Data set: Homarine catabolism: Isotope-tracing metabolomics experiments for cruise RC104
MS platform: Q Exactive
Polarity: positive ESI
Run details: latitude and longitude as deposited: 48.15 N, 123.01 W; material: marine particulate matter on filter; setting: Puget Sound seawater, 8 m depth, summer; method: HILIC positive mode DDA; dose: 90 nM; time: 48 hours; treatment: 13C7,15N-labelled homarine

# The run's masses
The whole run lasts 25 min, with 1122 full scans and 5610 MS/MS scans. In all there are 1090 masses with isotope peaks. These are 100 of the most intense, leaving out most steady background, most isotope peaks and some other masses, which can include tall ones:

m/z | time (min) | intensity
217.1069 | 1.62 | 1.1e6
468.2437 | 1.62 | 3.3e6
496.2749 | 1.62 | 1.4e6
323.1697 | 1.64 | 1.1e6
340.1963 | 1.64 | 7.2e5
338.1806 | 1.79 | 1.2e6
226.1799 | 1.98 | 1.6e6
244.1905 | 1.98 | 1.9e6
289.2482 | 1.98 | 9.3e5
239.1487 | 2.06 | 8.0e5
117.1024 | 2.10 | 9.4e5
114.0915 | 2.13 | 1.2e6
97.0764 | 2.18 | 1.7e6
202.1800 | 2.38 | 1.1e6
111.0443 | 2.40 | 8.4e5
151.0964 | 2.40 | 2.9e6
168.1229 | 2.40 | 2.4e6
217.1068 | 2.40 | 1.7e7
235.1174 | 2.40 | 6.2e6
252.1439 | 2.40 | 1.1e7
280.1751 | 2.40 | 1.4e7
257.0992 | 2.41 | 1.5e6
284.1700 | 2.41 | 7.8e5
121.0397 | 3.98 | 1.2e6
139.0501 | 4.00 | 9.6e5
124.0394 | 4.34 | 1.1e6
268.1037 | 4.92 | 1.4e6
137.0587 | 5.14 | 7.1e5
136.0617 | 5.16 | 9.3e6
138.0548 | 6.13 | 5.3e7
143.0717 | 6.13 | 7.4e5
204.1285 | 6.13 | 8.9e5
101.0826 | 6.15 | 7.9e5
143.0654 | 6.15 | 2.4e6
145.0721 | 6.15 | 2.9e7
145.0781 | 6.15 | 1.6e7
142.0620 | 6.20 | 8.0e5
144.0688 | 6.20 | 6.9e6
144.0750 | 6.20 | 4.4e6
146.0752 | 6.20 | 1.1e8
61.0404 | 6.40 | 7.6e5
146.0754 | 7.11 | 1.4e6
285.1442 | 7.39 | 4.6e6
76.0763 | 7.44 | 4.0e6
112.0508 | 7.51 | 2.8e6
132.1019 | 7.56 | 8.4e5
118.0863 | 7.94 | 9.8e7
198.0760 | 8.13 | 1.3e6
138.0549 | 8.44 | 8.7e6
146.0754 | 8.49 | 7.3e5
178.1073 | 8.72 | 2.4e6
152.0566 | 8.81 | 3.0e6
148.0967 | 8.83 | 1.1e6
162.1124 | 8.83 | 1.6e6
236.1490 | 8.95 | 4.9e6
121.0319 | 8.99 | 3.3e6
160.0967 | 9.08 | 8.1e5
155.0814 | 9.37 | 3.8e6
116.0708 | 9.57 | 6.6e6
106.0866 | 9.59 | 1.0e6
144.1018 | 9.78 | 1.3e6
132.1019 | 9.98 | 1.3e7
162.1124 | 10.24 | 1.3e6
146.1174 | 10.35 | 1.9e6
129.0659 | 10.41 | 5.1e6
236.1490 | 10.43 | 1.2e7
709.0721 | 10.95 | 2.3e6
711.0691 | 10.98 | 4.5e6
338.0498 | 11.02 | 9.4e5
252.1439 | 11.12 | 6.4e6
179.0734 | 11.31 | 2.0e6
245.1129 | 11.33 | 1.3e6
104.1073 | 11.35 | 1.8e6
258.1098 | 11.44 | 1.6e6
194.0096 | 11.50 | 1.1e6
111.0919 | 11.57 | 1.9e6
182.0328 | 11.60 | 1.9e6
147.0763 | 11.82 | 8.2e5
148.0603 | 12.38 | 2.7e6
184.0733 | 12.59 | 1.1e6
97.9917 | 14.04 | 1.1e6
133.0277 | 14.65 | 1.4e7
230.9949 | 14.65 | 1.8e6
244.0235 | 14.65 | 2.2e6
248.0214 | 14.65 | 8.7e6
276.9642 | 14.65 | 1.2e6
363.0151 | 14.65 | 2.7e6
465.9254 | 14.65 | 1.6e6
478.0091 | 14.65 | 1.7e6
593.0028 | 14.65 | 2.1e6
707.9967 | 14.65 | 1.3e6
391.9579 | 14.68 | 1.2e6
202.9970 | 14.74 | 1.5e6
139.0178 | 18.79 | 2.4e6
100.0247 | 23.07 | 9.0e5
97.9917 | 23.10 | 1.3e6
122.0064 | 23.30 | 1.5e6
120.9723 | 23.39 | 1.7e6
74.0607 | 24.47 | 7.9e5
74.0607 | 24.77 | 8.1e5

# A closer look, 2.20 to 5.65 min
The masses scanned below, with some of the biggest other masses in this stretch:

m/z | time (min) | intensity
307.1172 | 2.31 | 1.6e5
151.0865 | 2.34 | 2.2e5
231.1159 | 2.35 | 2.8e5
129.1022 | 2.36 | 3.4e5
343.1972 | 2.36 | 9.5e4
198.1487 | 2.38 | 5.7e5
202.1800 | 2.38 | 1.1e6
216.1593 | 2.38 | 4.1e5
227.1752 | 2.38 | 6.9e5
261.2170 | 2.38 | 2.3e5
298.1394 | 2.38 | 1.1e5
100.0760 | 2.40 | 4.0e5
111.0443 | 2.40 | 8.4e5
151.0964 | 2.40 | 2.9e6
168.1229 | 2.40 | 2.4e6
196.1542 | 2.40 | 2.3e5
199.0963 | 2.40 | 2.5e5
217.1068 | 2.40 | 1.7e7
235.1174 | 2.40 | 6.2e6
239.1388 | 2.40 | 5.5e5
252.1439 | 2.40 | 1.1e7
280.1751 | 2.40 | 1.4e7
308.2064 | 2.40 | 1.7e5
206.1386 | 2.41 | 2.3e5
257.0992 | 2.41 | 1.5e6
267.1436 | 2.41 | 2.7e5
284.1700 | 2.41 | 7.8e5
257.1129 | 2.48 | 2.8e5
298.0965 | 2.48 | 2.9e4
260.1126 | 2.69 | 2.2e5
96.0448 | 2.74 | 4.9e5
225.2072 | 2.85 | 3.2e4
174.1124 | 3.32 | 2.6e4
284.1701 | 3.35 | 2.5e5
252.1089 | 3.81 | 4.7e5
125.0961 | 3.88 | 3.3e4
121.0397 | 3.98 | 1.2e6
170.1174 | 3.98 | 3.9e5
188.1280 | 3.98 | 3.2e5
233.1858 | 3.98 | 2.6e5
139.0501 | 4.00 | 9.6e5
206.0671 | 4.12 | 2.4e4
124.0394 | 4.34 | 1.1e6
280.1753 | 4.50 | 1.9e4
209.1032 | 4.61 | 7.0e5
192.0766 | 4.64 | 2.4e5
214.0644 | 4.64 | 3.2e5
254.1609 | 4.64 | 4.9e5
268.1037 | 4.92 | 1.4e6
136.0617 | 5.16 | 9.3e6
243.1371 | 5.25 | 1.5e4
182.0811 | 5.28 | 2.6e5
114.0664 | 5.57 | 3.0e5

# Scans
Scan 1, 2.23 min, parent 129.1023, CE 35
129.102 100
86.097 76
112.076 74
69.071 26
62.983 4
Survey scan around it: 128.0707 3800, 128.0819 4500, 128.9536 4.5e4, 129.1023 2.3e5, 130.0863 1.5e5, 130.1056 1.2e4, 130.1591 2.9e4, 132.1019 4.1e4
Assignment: Composition C6H13N2O+; not identified further.
Chance of each structure for C6H12N2O [M+H]+:
  piperidine-1-carboxamide, NC(=O)N1CCCCC1, p=12%
  other, p=88%

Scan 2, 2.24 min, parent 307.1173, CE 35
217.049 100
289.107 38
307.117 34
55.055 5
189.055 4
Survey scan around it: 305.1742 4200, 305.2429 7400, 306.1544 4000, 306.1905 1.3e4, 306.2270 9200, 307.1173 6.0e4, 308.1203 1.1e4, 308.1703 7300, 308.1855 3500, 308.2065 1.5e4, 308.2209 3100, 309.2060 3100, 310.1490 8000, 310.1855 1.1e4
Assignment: C16H19O6+; most likely C16H18O6 as [M+H]+. No structure assigned.

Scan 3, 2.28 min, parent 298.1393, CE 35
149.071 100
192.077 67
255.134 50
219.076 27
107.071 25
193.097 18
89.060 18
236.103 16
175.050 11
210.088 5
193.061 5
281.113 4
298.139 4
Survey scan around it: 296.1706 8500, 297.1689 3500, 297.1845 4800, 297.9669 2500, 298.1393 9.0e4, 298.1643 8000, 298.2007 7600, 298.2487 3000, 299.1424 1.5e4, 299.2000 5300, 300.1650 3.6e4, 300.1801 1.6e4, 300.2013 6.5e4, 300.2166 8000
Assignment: C13H20N3O5+; most likely C13H19N3O5 as [M+H]+. No structure assigned.

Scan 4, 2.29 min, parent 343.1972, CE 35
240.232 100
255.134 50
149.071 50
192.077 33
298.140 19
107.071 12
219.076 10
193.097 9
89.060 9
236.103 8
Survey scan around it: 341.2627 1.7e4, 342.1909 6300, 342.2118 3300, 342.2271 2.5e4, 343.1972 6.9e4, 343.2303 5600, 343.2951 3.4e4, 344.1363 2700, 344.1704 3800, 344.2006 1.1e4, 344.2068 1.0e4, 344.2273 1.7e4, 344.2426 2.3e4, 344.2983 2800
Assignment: Tentative composition C15H27N4O5+. The call may need more than this one scan.

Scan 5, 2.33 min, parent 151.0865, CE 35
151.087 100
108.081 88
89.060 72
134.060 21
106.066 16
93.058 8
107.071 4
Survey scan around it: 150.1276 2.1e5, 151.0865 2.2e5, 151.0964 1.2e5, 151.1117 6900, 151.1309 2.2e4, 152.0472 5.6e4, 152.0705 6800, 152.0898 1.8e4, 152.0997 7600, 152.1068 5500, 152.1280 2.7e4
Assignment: C8H11N2O+; most likely C8H10N2O as [M+H]+. No structure assigned. Likely class: Benzene and substituted derivatives.
Chance of each structure for C8H10N2O [M+H]+:
  (4-methylphenyl)urea, Cc1ccc(NC(N)=O)cc1, p=15%
  (3-methylphenyl)urea, Cc1cccc(NC(N)=O)c1, p=5%
  (2-methylphenyl)urea, Cc1ccccc1NC(N)=O, p=5%
  other, p=75%

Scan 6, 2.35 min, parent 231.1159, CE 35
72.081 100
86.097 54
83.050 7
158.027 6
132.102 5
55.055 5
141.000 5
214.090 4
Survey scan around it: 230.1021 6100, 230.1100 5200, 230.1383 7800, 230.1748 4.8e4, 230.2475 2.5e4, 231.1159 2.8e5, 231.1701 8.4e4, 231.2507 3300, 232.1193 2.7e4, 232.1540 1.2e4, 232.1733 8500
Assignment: Composition C10H19N2O2S+; not identified further.

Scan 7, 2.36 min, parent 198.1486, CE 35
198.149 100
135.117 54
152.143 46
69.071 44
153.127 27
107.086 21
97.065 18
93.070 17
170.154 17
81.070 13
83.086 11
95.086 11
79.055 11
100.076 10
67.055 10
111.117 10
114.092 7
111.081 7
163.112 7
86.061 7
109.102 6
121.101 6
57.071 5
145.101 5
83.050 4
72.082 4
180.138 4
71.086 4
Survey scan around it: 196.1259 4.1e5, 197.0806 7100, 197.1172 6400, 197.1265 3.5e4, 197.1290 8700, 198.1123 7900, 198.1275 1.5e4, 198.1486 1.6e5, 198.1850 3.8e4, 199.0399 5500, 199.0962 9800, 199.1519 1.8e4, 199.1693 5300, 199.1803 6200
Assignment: Composition C11H20NO2+; not identified further.
Chance of each structure for C11H19NO2 [M+H]+:
  azacyclododecane-2,12-dione, O=C1CCCCCCCCCC(=O)N1, p=11%
  other, p=89%

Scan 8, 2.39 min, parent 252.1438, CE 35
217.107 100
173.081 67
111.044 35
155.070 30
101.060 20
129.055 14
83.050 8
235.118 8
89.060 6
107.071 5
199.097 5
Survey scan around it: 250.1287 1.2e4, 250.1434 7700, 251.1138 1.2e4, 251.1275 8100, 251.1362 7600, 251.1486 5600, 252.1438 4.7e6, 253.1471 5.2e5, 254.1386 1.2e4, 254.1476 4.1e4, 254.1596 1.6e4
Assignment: Composition C10H22NO6+; not identified further.

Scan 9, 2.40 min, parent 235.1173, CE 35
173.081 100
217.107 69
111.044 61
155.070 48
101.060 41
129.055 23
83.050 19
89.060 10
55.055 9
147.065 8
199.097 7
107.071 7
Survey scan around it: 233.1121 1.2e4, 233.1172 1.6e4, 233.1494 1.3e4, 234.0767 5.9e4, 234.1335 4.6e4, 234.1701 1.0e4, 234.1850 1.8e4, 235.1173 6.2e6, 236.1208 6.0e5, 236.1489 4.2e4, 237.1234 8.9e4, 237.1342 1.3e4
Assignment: Elutes with scan 8, and together they fit one molecule, C10H18O6, as [M+NH4]+ there and [M+H]+ here. Tentatively 6-[2-(2-hydroxyethoxy)ethoxy]-6-oxohexanoic acid, O=C(O)CCCCC(=O)OCCOCCO (C10H18O6, [M+H]+). Likely class: Hydroxy acids and derivatives.
Chance of each structure for C10H18O6 [M+H]+:
  6-[2-(2-hydroxyethoxy)ethoxy]-6-oxohexanoic acid, O=C(O)CCCCC(=O)OCCOCCO, p=53%
  bis(2-hydroxyethyl) hexanedioate, O=C(CCCCC(=O)OCCO)OCCO, p=18%
  other, p=29%

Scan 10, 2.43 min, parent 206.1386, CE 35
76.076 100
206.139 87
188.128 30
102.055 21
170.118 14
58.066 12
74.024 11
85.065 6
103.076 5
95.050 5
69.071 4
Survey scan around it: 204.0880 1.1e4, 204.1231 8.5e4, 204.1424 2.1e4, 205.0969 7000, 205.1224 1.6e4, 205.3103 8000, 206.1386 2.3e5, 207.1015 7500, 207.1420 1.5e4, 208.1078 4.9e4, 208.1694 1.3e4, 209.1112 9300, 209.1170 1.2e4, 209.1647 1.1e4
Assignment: Neutral formula C9H19NO4 ([M+H]+); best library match Dexpanthenol, SMILES CC(C)(CO)C(O)C(=O)NCCCO.

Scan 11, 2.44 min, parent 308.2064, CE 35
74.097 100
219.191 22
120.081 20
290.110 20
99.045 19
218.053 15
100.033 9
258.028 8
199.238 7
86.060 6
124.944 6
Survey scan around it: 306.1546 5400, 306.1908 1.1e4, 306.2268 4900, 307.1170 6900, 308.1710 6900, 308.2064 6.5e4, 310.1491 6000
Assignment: Fragments with one fitting formula: 120.081 C8H10N+, 99.045 C5H7O2+, 86.060 C4H8NO+. Often a marker: 120.081 (phenylalanine immonium); isomers are possible.

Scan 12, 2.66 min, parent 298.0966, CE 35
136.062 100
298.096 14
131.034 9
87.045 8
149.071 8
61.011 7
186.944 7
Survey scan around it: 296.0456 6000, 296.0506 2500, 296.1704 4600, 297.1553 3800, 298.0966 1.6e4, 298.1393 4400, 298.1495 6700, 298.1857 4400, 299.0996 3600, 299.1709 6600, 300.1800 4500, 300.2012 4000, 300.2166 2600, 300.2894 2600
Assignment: Likely 5'-methylthioadenosine, CSCC1OC(n2cnc3c(N)ncnc32)C(O)C1O or a close isomer (C11H15N5O3S, [M+H]+).
Chance of each structure for C11H15N5O3S [M+H]+:
  5'-methylthioadenosine, CSCC1OC(n2cnc3c(N)ncnc32)C(O)C1O, p=42%
  other, p=58%

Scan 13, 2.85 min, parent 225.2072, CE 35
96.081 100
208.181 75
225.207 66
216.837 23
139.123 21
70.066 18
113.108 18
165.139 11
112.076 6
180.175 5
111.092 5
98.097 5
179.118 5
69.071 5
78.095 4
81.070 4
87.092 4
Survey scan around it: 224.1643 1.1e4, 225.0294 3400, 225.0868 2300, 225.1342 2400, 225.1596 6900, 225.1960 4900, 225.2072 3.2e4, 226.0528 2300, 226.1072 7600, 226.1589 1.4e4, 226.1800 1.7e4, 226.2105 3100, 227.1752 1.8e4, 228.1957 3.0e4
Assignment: C12H25N4+; most likely C12H24N4 as [M+H]+. No structure assigned.
Chance of each structure for C12H24N4 [M+H]+:
  CC1CC2NC(C)NC3NC(C)CC(N1)C23, p=14%
  5,12-dimethyl-1,4,8,11-tetrazacyclotetradeca-4,11-diene, CC1=NCCNCCC(C)=NCCNCC1, p=10%
  CC1CC2NC(C)CC3NC(C)CC(N1)N32, p=4%
  other, p=72%

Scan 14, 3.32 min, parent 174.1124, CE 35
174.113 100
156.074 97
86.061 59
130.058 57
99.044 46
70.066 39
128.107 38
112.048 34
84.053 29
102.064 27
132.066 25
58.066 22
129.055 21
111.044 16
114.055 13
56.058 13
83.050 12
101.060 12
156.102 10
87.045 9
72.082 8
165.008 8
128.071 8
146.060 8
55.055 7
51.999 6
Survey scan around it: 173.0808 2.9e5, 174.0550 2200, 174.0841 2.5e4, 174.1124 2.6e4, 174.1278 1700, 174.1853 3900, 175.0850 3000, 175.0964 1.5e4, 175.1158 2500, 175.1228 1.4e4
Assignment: Composition C8H16NO3+; not identified further. The spectrum may be mixed.

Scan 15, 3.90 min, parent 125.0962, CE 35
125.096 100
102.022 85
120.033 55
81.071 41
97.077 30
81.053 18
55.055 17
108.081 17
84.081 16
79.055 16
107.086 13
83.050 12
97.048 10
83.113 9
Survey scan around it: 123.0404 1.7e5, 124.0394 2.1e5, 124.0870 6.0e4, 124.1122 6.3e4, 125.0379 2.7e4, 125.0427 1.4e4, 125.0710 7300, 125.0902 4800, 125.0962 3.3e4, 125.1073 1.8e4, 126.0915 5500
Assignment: Fragments with one fitting formula: 107.086 C8H11+, 97.077 C5H9N2+, 84.081 C5H10N+, 83.050 C5H7O+, 81.071 C6H9+. Often a marker: 84.081 (lysine or pipecolate immonium); isomers are possible. The spectrum may be mixed.

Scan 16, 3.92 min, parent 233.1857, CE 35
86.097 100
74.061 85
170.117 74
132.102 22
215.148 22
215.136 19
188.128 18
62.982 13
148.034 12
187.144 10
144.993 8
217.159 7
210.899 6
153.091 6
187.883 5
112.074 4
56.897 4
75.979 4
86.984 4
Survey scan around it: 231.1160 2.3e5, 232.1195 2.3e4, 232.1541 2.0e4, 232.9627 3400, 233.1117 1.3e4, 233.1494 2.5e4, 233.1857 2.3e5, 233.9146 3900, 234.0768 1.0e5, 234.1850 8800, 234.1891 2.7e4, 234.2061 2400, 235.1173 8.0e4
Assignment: Tentative composition C11H25N2O3+. Likely class: Carboxylic acids and derivatives.

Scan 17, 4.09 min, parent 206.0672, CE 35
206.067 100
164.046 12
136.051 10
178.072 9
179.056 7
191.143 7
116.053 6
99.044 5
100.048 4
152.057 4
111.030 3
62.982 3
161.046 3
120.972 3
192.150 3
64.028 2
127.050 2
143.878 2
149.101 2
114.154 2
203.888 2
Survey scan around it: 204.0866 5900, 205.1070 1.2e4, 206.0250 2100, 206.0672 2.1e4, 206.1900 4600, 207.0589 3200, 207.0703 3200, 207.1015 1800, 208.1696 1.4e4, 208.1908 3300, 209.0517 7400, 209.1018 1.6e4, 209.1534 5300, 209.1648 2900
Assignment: Tentative composition C8H8N5O2+.
Chance of each structure for C8H7N5O2 [M+H]+:
  fpreQ1, NC1=NC(=O)C2=C(CNC=O)C=NC2=N1, p=16%
  other, p=84%

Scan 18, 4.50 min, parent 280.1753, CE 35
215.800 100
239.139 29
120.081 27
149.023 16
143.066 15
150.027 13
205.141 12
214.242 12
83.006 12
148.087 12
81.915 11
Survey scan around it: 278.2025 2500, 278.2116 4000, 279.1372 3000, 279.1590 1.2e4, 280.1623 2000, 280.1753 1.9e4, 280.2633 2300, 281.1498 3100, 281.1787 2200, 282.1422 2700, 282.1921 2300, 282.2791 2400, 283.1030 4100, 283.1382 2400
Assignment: Fragments with one fitting formula: 148.087 C8H10N3+.

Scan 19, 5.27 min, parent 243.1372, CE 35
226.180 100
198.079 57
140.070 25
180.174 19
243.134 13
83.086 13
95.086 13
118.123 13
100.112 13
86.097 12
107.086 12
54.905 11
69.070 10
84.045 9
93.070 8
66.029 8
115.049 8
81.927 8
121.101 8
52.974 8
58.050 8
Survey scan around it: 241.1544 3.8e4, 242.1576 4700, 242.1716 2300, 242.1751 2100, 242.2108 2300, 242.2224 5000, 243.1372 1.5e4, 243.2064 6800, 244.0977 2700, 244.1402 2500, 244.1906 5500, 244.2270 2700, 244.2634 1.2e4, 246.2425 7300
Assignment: Neutral losses: C2H7N to 198.079. Fragments with one fitting formula: 118.123 C6H16NO+, 100.112 C6H14N+, 95.086 C7H11+, 86.097 C5H12N+, 83.086 C6H11+.

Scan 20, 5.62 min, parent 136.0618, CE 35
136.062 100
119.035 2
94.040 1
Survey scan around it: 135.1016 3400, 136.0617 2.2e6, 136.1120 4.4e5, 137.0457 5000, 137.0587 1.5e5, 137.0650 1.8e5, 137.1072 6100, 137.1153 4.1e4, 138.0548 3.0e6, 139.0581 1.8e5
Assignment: Composition C5H6N5+; not identified further.

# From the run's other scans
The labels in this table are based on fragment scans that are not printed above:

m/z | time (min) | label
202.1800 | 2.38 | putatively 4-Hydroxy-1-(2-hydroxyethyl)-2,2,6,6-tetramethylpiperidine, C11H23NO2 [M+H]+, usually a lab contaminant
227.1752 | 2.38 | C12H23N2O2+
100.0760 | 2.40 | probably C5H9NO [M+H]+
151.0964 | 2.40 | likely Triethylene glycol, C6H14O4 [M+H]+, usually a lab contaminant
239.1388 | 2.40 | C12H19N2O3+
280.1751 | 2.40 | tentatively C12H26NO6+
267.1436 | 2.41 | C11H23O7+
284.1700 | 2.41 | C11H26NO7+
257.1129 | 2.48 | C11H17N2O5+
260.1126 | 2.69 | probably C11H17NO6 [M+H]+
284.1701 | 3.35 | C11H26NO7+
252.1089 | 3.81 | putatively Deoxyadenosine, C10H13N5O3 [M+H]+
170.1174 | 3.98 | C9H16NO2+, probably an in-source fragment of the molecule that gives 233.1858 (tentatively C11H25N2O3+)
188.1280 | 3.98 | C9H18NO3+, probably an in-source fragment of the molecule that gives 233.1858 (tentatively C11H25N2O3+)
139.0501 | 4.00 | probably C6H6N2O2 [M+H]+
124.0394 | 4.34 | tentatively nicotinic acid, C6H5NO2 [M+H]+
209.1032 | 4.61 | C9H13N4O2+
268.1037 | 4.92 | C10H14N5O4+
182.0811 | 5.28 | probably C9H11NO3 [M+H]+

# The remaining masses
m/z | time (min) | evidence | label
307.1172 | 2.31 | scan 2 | probably C16H18O6 [M+H]+
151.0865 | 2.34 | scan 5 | probably C8H10N2O [M+H]+
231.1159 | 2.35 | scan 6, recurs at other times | C10H19N2O2S+ (perhaps background, or a peak's tail)
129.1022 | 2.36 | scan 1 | C6H13N2O+
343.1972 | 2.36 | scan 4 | tentatively C15H27N4O5+
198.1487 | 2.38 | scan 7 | C11H20NO2+
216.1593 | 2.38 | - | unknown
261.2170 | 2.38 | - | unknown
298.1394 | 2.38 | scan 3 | probably C13H19N3O5 [M+H]+
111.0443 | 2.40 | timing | probably an in-source fragment of the molecule that gives 235.1174 (C10H18O6), usually a lab contaminant
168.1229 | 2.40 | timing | probably [M+NH4]+ of the molecule that gives 151.0964 (likely Triethylene glycol), usually a lab contaminant
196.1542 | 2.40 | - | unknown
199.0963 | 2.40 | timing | probably [M+H-2H2O]+ of the molecule that gives 235.1174 (C10H18O6), usually a lab contaminant
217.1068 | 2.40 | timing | probably [M+H-H2O]+ of the molecule that gives 235.1174 (C10H18O6), usually a lab contaminant
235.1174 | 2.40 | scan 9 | tentatively 6-[2-(2-hydroxyethoxy)ethoxy]-6-oxohexanoic acid, C10H18O6 [M+H]+, usually a lab contaminant
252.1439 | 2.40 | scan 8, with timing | probably [M+NH4]+ of the molecule that gives 235.1174 (C10H18O6), usually a lab contaminant
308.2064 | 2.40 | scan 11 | unknown
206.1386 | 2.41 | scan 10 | putatively Dexpanthenol, C9H19NO4 [M+H]+
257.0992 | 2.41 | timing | probably [M+Na]+ of the molecule that gives 235.1174 (C10H18O6), usually a lab contaminant
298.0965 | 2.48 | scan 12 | likely 5'-methylthioadenosine or an isomer, C11H15N5O3S [M+H]+
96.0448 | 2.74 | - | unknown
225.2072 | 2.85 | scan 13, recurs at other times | probably C12H24N4 [M+H]+ (perhaps background, or a peak's tail)
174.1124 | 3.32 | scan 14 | C8H16NO3+ (the spectrum may be mixed)
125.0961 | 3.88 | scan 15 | unknown
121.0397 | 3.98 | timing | probably [M+H-H2O]+ of the molecule that gives 139.0501 (C6H6N2O2)
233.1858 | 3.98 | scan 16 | tentatively C11H25N2O3+
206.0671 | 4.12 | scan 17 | tentatively C8H8N5O2+
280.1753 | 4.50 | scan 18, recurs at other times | unknown (perhaps background, or a peak's tail)
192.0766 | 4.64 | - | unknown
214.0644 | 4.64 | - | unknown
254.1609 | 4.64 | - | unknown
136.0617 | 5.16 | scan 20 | C5H6N5+
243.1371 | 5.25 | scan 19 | unknown
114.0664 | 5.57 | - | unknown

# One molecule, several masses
- At 2.40 min, 2 masses probably come from one molecule, likely Triethylene glycol (C6H14O4), usually a lab contaminant: 151.0964 [M+H]+ and 168.1229 [M+NH4]+.
- At 2.40 min, 6 masses probably come from one molecule, tentatively 6-[2-(2-hydroxyethoxy)ethoxy]-6-oxohexanoic acid (C10H18O6), usually a lab contaminant: 235.1174 [M+H]+, 257.0992 [M+Na]+, 252.1439 [M+NH4]+, 217.1068 [M+H-H2O]+, 199.0963 [M+H-2H2O]+ and 111.0443 fragment.
- At 4.00 min, 2 masses probably come from one molecule, C6H6N2O2: 139.0501 [M+H]+ and 121.0397 [M+H-H2O]+.